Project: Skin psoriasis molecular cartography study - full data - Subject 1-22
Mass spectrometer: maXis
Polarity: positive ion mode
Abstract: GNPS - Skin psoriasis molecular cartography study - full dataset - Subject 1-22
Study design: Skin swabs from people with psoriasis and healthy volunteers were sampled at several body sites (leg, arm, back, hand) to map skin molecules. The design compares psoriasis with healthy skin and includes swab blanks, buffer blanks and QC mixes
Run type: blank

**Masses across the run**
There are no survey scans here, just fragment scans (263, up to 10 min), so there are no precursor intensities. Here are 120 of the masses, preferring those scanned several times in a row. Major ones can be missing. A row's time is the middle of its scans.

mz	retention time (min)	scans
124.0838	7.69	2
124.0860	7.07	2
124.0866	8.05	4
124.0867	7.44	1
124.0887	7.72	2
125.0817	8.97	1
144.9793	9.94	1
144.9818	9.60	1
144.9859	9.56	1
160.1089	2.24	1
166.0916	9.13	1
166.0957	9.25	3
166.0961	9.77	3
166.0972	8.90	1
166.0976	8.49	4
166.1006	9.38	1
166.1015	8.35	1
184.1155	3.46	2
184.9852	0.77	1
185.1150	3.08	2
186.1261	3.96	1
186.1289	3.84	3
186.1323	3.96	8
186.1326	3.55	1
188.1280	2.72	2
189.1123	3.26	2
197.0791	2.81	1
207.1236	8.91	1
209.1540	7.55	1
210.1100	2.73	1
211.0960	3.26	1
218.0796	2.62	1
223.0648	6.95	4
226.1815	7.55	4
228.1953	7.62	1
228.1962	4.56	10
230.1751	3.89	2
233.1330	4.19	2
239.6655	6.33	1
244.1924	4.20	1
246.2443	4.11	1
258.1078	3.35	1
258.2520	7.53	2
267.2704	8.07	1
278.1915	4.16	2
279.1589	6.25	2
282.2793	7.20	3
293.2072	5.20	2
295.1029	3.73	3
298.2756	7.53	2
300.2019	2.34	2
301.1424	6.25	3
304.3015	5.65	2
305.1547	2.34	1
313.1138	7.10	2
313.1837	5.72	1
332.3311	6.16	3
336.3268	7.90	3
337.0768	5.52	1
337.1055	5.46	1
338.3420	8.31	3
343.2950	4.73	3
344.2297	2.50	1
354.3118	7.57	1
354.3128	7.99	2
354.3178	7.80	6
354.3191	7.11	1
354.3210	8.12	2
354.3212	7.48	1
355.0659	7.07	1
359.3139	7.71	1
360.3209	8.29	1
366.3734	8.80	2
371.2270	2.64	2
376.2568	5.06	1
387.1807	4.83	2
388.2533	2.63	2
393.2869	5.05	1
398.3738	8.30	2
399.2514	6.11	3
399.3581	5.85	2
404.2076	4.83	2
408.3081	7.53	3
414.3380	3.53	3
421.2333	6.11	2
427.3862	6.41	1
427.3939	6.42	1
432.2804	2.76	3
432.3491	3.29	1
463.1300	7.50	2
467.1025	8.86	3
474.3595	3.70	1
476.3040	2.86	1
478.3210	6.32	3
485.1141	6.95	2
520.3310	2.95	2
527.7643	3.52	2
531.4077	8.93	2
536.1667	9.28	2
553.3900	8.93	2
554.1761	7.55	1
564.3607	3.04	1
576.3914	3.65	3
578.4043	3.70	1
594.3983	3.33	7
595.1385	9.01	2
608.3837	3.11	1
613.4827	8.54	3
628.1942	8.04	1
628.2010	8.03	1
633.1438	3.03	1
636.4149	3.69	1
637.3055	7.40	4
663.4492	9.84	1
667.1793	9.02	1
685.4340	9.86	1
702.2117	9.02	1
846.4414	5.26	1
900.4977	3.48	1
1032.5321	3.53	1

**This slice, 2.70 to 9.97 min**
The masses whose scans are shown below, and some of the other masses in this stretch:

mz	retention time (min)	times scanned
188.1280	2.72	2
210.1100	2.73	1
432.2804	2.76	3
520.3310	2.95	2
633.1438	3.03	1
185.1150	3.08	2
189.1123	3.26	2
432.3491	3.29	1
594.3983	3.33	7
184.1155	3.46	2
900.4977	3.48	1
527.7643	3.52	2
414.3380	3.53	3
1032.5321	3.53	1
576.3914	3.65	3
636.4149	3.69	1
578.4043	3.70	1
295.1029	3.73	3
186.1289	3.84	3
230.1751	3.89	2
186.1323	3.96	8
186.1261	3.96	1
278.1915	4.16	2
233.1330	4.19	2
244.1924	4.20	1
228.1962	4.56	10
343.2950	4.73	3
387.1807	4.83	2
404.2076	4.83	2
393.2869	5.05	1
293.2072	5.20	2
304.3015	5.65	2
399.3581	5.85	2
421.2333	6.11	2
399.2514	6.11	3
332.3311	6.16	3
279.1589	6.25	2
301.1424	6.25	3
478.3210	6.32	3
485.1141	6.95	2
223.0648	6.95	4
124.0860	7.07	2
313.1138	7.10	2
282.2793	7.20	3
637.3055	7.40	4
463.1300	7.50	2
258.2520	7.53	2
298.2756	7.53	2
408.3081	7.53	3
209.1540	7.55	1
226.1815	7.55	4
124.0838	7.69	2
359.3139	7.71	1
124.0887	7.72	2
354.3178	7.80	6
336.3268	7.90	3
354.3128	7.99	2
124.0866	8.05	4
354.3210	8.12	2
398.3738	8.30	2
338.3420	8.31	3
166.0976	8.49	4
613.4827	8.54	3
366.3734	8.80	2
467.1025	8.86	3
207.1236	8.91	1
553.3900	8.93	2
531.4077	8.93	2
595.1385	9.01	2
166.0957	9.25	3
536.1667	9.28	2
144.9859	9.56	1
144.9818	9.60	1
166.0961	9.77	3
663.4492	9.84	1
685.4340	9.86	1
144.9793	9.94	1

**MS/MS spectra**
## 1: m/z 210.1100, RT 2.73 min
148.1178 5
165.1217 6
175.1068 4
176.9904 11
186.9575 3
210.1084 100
The ion is C9H17NNaO3+. This ion alone may not settle the call.

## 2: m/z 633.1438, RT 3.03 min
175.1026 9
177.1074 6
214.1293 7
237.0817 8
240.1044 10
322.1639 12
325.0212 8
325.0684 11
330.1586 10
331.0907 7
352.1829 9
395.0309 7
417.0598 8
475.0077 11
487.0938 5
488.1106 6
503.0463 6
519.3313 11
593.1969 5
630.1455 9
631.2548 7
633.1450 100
The ion is C27H30NaO16+. This ion alone may not settle the call.

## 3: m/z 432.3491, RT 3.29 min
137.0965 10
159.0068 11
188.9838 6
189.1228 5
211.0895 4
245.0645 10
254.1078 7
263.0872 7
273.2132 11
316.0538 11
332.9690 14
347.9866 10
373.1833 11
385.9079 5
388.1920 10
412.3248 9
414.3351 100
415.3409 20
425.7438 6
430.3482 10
Ranked ion formulas (unconfirmed): C27H46NO3+ 0.83. Top candidate: [M+H]+ of C27H45NO3. If C27H46NO3+: peaks explained: 414.3351 C27H44NO2+, 137.0965 C9H13O+. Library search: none.

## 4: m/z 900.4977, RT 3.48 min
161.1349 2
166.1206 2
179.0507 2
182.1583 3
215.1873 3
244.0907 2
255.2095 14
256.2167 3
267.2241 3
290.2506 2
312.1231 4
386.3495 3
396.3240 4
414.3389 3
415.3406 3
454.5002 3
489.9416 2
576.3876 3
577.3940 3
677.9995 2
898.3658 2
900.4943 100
Ion formula probably C45H74NO17+.
Annotated peaks:
- 255.2095 C19H27+
- 256.2167 C19H28+•
- 312.1231 C18H18NO4+
- 396.3240 C27H42NO+
- 414.3389 C27H44NO2+
- 415.3406 C24H47O5+
- 454.5002 C30H64NO+
- 576.3876 C33H54NO7+
- 577.3940 C30H57O10+
- 900.4943 C45H74NO17+ (precursor)

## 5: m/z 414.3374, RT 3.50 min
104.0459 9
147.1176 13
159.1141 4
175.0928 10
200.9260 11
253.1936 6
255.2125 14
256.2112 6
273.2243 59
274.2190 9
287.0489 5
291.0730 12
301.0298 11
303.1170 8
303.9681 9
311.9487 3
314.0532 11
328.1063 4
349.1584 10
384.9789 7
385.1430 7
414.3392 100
Ion formula probably C27H44NO2+.

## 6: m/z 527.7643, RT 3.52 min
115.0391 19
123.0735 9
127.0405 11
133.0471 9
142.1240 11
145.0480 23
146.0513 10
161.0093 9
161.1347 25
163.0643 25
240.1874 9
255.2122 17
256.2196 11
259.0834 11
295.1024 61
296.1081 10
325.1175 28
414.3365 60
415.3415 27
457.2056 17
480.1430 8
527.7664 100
Low-mass fragments fit 115.0391 C5H7O3+. No confident formula. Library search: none.

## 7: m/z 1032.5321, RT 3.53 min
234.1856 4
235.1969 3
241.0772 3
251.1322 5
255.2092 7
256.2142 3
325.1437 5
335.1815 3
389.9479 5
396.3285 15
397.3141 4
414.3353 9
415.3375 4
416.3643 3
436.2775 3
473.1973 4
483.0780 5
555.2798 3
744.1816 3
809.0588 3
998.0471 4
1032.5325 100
Ion formula probably C50H82NO21+. Class: Steroids and steroid derivatives.
Annotated peaks:
- 234.1856 C15H24NO+
- 255.2092 C19H27+
- 325.1437 C20H21O4+
- 335.1815 C26H23+
- 396.3285 C27H42NO+
- 414.3353 C27H44NO2+
- 416.3643 C28H48O2+•
- 436.2775 C32H36O+•
- 473.1973 C29H29O6+
- 1032.5325 C50H82NO21+ (precursor)

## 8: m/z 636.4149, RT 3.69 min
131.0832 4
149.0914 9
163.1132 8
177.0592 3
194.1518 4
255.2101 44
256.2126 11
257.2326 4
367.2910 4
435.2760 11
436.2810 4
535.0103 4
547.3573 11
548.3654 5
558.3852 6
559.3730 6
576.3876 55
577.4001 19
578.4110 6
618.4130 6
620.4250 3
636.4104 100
Ion C35H58NO9+, likely [M+H]+ of C35H57NO9; structure open. Class: Steroids and steroid derivatives. A better scan would help confirm this.
Annotated peaks:
- 255.2101 C19H27+
- 435.2760 C25H39O6+
- 559.3730 C29H53NO9+•
- 576.3876 C33H54NO7+ (loss of C2H4O2)
- 577.4001 C33H55NO7+•
- 636.4104 C35H58NO9+ (precursor)
Possible structures for C35H57NO9 [M+H]+ (probability):
- CC(=O)OC1CC(C)CNC12OC1CC3C4CCC5CC(OC6OC(CO)C(O)C(O)C6O)CCC5(C)C4CCC3(C)C1C2C (in silico) (0.15)
- not listed (0.85)

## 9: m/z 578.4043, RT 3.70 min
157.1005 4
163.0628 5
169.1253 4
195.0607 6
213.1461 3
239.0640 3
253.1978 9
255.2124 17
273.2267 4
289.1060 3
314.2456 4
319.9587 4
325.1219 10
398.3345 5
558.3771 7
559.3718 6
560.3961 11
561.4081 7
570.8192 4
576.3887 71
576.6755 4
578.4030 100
Ion formula probably C33H56NO7+.

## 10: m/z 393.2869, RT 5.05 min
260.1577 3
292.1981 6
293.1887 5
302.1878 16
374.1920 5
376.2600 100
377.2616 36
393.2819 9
Tentatively CC(C)(C)C(=O)Nc1cc(NC(=O)C(C)(C)C)cc(NC(=O)C(C)(C)C)c1 (C21H33N3O3, [M+NH4]+). Class: Benzene and substituted derivatives.
Annotated peaks:
- 302.1878 C19H26O3+•
- 376.2600 C21H34N3O3+ (loss of NH3)
- 393.2819 C21H37N4O3+ (precursor)
Possible structures for C21H33N3O3 [M+NH4]+ (probability):
- CC(C)(C)C(=O)Nc1cc(NC(=O)C(C)(C)C)cc(NC(=O)C(C)(C)C)c1 (0.65)
- N-[3,5-bis(2-methylbutanoylamino)phenyl]-2-methylbutanamide, CCC(C)C(=O)Nc1cc(NC(=O)C(C)CC)cc(NC(=O)C(C)CC)c1 (0.05)
- not listed (0.30)

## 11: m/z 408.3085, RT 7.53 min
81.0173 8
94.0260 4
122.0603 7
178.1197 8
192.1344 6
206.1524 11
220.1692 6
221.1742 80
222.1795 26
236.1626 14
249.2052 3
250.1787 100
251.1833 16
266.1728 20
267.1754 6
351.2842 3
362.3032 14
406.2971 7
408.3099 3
Mass differences fit CH2O2 to 362.3032. Ranked ion formulas (unconfirmed): C24H42NO4+ 0.48. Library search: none.

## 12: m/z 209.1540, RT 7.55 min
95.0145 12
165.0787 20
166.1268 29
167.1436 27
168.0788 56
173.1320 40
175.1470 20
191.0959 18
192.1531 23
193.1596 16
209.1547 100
Ion formula probably C13H21O2+. This ion alone may not settle the call.

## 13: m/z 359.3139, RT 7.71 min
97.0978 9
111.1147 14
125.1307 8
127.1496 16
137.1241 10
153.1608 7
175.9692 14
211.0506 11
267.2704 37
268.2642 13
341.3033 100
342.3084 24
The ion is C21H43O4+. A better scan would help confirm this.

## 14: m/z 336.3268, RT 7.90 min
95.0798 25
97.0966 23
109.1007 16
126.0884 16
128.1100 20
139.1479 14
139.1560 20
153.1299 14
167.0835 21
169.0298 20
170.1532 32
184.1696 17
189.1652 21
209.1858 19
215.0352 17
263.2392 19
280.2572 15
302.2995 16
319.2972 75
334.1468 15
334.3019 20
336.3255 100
Ion formula probably C22H42NO+. Much of the strong signal is not assigned to this ion.

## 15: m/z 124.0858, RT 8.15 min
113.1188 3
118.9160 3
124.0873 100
Ion formula probably C6H10N3+. A better scan would help confirm this.

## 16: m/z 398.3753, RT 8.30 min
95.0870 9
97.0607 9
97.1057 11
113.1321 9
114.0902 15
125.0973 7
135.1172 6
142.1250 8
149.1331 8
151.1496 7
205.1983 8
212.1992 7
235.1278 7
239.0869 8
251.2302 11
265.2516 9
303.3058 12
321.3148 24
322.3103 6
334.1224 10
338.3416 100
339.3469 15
Low-mass fragments fit 149.1331 C11H17+, 135.1172 C10H15+, 113.1321 C8H17+. No confident formula. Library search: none.

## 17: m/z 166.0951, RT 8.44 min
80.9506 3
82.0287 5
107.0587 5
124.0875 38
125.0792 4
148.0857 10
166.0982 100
Mass differences fit H2O to 148.0857. No confident formula. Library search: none.

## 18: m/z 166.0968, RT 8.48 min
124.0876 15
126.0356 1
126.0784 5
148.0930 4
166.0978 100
Ion formula probably C8H12N3O+.
Annotated peaks:
- 124.0876 C6H10N3+ (loss of C2H2O)
- 166.0978 C8H12N3O+ (precursor)

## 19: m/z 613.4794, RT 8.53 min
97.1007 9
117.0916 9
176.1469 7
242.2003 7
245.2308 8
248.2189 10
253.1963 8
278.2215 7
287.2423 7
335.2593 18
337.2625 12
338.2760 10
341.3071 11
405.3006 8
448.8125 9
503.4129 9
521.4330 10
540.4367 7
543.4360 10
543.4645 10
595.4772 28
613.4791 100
Low-mass fragments fit 117.0916 C6H13O2+, 97.1007 C7H13+. No confident formula. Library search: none.

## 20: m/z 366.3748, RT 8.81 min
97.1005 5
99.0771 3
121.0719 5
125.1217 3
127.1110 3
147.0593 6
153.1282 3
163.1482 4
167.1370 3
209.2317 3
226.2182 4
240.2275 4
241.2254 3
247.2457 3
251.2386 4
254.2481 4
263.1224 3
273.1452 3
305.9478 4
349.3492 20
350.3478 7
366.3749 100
Ion formula probably C24H48NO+. A better scan would help confirm this.

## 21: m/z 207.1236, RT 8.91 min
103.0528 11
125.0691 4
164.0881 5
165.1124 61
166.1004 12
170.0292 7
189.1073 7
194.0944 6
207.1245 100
Ion C10H15N4O+, likely [M+H]+ of C10H14N4O; structure open. A better scan would help confirm this.
Annotated peaks:
- 165.1124 C8H13N4+ (loss of C2H2O)
- 207.1245 C10H15N4O+ (precursor)

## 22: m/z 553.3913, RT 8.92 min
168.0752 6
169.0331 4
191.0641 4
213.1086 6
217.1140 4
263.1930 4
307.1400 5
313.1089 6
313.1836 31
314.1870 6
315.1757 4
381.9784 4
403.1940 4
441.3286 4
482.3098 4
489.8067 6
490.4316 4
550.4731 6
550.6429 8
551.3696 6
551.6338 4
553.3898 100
Ion formula probably C30H58NaO5S+. A better scan would help confirm this.

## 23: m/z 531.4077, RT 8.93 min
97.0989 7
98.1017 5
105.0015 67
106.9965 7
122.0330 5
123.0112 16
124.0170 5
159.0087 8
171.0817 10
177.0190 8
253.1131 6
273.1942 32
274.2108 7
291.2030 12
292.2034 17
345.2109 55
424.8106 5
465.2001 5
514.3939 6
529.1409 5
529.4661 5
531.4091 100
Ion C30H59O5S+, likely [M+H]+ of C30H58O5S; structure open. Class: Carboxylic acids and derivatives.
Annotated peaks:
- 105.0015 C3H5O2S+
- 106.9965 C2H3O5+
- 123.0112 C3H7O3S+
- 292.2034 C18H28O3+•
- 345.2109 C18H33O4S+
- 531.4091 C30H59O5S+ (precursor)
Possible structures for C30H58O5S [M+H]+ (probability):
- Didodecyl 3,3'-sulphinylbispropionate, CCCCCCCCCCCCOC(=O)CC[S+]([O-])CCC(=O)OCCCCCCCCCCCC (0.22)
- CCCCCCCCCCCCOC(=O)CCSCCC(=O)OCCCCCCC(O)CCCCC (0.10)
- CCCCCCCCCCCCOC(=O)CCSCC(O)C(=O)OCCCCCCCCCCCC (0.06)
- not listed (0.62)

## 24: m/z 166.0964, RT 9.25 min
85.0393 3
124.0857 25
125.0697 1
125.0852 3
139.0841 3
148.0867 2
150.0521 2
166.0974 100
Ion C8H12N3O+, likely [M+H]+ of C8H11N3O; structure open.
Annotated peaks:
- 85.0393 C3H5N2O+ (loss of C5H7N)
- 124.0857 C6H10N3+ (loss of C2H2O)
- 125.0697 C6H9N2O+ (loss of C2H3N)
- 148.0867 C8H10N3+ (loss of H2O)
- 166.0974 C8H12N3O+ (precursor)
Possible structures for C8H11N3O [M+H]+ (probability):
- CC(=O)Nc1ccc(C)c(N)n1 (in silico) (0.08)
- CC(=O)Nc1cc(C)cc(N)n1 (in silico) (0.04)
- CC(=O)Nc1nc(N)ccc1C (in silico) (0.03)
- not listed (0.85)

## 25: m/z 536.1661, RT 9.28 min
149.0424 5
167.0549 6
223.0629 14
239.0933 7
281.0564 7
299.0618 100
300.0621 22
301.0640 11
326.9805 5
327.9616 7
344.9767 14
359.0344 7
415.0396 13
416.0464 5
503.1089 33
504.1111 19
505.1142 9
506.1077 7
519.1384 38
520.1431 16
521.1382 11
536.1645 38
Reads as siloxane background ion.

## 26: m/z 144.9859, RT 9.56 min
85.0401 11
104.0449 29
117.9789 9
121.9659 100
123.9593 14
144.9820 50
Reads as inorganic or metal-containing ion.

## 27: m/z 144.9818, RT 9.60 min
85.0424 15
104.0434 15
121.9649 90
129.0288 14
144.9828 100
Ion formula probably C2H7ClO3P+. Much of the strong signal is not assigned to this ion.

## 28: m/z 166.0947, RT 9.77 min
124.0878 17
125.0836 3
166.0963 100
Ion C8H12N3O+, likely [M+H]+ of C8H11N3O; structure open.

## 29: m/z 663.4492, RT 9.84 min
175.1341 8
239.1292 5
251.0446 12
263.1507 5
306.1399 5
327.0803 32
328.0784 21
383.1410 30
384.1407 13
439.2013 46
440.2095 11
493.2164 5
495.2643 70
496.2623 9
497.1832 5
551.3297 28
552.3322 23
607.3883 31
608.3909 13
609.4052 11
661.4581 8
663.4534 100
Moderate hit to Tris(2,4-di-tert-butylphenyl)phosphate, CC(C)(C)c1ccc(OP(=O)(Oc2ccc(C(C)(C)C)cc2C(C)(C)C)Oc2ccc(C(C)(C)C)cc2C(C)(C)C)c(C(C)(C)C)c1; C42H63O4P as [M+H]+. The formula is firmer than the structure. Compound class: Organic acids and derivatives / Organic phosphoric acids and derivatives.
Annotated peaks:
- 383.1410 C22H24O4P+
- 439.2013 C26H32O4P+
- 440.2095 C26H33O4P+•
- 495.2643 C30H40O4P+
- 551.3297 C34H48O4P+
- 552.3322 C34H49O4P+•
- 607.3883 C38H56O4P+ (loss of C4H8)
- 663.4534 C42H64O4P+ (precursor)

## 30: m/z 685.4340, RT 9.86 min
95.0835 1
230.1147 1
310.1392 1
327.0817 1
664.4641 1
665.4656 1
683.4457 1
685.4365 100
Elutes with scan 29, and the two masses fit one molecule, C42H63O4P, as [M+H]+ there and [M+Na]+ here. The ion is then C42H63NaO4P+.

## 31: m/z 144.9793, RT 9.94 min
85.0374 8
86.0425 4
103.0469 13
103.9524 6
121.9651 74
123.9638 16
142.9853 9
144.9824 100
Reads as inorganic or metal-containing ion.

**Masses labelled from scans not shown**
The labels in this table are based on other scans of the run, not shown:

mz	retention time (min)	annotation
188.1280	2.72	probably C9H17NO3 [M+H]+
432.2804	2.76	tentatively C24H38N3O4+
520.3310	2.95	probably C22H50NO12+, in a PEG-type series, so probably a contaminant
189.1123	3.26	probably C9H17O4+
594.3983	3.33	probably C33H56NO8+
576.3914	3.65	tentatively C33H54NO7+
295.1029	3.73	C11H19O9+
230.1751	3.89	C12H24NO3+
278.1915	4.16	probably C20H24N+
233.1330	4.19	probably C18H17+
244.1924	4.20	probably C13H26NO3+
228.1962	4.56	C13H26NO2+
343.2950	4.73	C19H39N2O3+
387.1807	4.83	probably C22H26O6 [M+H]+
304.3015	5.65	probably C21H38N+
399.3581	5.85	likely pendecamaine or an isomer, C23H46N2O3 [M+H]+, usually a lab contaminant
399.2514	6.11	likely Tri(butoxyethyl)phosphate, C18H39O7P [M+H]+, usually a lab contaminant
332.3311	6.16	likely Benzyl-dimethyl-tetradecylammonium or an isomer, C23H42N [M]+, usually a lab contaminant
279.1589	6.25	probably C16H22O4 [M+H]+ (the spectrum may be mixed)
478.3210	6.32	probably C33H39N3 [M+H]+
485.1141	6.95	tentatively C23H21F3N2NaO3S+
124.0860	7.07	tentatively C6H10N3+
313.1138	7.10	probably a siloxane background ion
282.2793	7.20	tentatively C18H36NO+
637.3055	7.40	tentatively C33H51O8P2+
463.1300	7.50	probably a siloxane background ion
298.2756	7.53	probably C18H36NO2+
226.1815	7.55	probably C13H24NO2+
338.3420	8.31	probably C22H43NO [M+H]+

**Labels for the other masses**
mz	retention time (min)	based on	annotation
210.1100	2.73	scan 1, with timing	probably [M+Na]+ of the molecule that gives 188.1280 (C9H17NO3)
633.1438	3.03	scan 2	probably C27H30NaO16+
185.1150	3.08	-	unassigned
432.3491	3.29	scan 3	unassigned
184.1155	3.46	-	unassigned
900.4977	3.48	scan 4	tentatively C45H74NO17+
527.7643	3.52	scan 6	unassigned
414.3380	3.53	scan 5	tentatively C27H44NO2+
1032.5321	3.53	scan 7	tentatively C50H82NO21+
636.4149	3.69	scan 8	probably C35H57NO9 [M+H]+
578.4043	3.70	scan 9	tentatively C33H56NO7+
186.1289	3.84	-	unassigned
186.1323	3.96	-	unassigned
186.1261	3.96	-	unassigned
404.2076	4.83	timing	probably [M+NH4]+ of the molecule that gives 387.1807 (C22H26O6)
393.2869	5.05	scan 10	tentatively CC(C)(C)C(=O)Nc1cc(NC(=O)C(C)(C)C)cc(NC(=O)C(C)(C)C)c1, C21H33N3O3 [M+NH4]+, usually a lab contaminant
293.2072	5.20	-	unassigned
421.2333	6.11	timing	probably [M+Na]+ of the molecule that gives 399.2514 (likely Tri(butoxyethyl)phosphate), usually a lab contaminant
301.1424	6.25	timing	probably [M+Na]+ of the molecule that gives 279.1589 (C16H22O4)
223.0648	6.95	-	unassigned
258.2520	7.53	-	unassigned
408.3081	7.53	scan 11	unassigned
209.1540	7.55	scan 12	tentatively C13H21O2+
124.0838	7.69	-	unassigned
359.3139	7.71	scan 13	probably C21H43O4+
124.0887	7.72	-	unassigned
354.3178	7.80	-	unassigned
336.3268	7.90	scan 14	tentatively C22H42NO+ (the spectrum may be mixed)
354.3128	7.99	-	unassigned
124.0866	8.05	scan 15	tentatively C6H10N3+
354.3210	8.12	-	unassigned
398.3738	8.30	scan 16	unassigned
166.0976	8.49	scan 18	tentatively C8H12N3O+
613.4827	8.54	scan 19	unassigned
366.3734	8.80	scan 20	tentatively C24H48NO+
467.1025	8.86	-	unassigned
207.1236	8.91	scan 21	probably C10H14N4O [M+H]+
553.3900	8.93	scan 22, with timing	probably [M+Na]+ of the molecule that gives 531.4077 (C30H58O5S)
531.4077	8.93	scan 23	probably C30H58O5S [M+H]+
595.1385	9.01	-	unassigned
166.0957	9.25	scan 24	probably C8H11N3O [M+H]+
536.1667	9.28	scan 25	probably a siloxane background ion
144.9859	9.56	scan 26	probably an inorganic or metal-containing ion
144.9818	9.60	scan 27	tentatively C2H7ClO3P+ (the spectrum may be mixed)
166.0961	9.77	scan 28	probably C8H11N3O [M+H]+
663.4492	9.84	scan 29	tentatively Tris(2,4-di-tert-butylphenyl)phosphate or an isomer, C42H63O4P [M+H]+, usually a lab contaminant
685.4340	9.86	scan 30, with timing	probably [M+Na]+ of the molecule that gives 663.4492 (tentatively Tris(2,4-di-tert-butylphenyl)phosphate or an isomer), usually a lab contaminant
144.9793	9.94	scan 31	probably an inorganic or metal-containing ion

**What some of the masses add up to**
- At 2.72 min, 2 masses probably come from one molecule, C9H17NO3: 188.1280 [M+H]+ and 210.1100 [M+Na]+.
- At 4.83 min, 2 masses probably come from one molecule, C22H26O6: 387.1807 [M+H]+ and 404.2076 [M+NH4]+.
- At 6.11 min, 2 masses probably come from one molecule, likely Tri(butoxyethyl)phosphate (C18H39O7P), usually a lab contaminant: 399.2514 [M+H]+ and 421.2333 [M+Na]+.
- At 6.25 min, 2 masses probably come from one molecule, C16H22O4: 279.1589 [M+H]+ and 301.1424 [M+Na]+.
- At 8.93 min, 2 masses probably come from one molecule, C30H58O5S: 531.4077 [M+H]+ and 553.3900 [M+Na]+.
- At 9.84 min, 2 masses probably come from one molecule, tentatively Tris(2,4-di-tert-butylphenyl)phosphate or an isomer (C42H63O4P), usually a lab contaminant: 663.4492 [M+H]+ and 685.4340 [M+Na]+.